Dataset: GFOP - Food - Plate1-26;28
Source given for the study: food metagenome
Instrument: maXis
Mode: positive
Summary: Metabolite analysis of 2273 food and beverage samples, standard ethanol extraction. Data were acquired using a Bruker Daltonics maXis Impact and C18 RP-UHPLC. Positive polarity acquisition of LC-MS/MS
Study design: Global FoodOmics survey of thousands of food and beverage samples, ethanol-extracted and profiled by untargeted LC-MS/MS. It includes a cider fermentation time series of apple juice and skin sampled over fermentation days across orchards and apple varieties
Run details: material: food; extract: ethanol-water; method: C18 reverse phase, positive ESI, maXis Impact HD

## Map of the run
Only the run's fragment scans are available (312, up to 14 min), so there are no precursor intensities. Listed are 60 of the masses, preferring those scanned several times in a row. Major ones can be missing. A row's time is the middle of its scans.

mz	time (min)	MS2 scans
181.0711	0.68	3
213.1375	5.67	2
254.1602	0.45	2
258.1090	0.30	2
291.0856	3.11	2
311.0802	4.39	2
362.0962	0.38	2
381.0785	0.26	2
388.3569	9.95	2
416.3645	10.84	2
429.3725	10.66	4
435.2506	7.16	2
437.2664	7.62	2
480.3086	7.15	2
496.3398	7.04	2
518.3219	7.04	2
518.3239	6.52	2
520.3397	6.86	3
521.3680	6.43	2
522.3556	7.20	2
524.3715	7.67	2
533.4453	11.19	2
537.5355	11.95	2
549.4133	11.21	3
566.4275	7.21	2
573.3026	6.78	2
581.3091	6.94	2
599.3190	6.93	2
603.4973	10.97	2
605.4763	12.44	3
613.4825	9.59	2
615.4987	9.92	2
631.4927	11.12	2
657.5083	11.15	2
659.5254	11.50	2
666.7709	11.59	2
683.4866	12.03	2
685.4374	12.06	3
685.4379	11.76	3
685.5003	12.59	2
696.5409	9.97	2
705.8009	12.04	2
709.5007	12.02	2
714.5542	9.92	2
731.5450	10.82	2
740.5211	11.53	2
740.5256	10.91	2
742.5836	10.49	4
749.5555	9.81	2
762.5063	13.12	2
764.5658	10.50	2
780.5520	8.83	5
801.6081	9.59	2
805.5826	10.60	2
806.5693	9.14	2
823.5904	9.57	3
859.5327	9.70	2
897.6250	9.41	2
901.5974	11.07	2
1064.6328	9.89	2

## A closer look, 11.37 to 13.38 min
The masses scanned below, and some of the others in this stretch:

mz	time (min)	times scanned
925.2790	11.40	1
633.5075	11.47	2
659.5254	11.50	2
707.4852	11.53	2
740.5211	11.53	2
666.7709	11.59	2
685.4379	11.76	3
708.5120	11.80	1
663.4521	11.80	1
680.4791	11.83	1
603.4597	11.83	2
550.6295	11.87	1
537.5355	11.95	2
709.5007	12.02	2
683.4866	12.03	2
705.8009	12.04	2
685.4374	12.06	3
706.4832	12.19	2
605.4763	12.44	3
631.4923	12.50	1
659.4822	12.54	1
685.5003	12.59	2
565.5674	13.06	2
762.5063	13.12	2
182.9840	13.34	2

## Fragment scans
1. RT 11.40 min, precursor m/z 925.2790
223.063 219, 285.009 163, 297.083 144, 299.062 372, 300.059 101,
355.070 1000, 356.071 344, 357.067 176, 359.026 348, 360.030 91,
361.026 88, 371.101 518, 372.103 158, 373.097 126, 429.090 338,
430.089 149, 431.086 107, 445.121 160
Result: Likely siloxane background ion.

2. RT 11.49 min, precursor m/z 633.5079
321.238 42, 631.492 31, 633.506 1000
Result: Ion formula probably C37H70NaO6+.

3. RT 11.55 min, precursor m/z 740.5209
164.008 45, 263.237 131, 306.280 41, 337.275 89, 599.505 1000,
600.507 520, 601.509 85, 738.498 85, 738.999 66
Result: Ion formula C41H75NO8P+; adduct and structure open.

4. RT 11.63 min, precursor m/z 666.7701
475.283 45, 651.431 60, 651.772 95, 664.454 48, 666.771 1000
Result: Likely inorganic or metal-containing ion. A better scan would help confirm this.

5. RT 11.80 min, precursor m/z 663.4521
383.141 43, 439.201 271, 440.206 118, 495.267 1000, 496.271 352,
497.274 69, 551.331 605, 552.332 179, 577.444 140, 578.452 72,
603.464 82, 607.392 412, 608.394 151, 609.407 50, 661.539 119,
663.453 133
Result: Ion formula C42H64O4P+; adduct and structure open.

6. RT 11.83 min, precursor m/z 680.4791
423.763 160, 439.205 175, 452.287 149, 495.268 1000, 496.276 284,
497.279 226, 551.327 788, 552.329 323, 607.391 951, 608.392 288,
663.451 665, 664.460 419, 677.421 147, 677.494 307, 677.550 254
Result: Ion formula probably C42H67NO4P+. A better scan would help confirm this.

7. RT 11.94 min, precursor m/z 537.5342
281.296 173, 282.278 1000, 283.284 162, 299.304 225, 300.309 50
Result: [M+H]+ of C34H68N2O2; a weak lead is N-[2-(hexadecanoylamino)ethyl]hexadecanamide, CCCCCCCCCCCCCCCC(=O)NCCNC(=O)CCCCCCCCCCCCCCC or something close to it. Likely class: Fatty Acyls.
Fragment ions:
282.278: C18H36NO+
299.304: C18H39N2O+

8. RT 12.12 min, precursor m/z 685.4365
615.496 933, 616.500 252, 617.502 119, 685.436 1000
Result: Likely siloxane background ion. A better scan would help confirm this.

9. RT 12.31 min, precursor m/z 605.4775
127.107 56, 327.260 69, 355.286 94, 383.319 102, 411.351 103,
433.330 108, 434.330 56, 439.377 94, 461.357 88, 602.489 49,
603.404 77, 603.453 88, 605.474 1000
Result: Ion formula C35H66NaO6+; adduct and structure open. A better scan would help confirm this.

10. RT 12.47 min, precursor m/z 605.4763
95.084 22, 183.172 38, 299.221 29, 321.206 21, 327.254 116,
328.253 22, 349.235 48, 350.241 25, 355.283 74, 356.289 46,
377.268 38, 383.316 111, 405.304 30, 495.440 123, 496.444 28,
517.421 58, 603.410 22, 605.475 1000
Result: Ion formula probably C35H66NaO6+.

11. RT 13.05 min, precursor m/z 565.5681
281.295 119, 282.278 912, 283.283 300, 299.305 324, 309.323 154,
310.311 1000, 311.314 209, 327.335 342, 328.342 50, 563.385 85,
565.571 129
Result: Ion formula probably C36H73N2O2+. The call may need more than this one scan.

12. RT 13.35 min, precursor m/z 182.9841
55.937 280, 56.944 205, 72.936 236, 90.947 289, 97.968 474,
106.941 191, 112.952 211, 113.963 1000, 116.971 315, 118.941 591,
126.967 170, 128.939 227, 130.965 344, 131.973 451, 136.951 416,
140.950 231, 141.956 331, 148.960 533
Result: Likely inorganic or metal-containing ion.

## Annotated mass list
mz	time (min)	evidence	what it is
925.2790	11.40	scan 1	probably a siloxane background ion
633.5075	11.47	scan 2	tentatively C37H70NaO6+
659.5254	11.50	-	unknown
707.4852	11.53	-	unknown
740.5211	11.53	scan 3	probably C41H75NO8P+
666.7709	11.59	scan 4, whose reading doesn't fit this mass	unknown
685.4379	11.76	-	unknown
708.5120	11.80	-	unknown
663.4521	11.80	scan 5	probably C42H64O4P+
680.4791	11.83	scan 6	tentatively C42H67NO4P+
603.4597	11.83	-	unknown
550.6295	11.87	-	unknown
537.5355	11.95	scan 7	tentatively N-[2-(hexadecanoylamino)ethyl]hexadecanamide or an isomer, C34H68N2O2 [M+H]+, usually a lab contaminant
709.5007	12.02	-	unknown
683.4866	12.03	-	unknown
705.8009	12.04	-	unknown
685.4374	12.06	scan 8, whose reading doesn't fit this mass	unknown
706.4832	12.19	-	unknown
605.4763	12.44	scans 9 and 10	probably C35H66NaO6+
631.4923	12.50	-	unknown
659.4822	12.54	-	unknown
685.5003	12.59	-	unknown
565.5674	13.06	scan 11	tentatively C36H73N2O2+
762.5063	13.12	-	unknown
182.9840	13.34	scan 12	probably an inorganic or metal-containing ion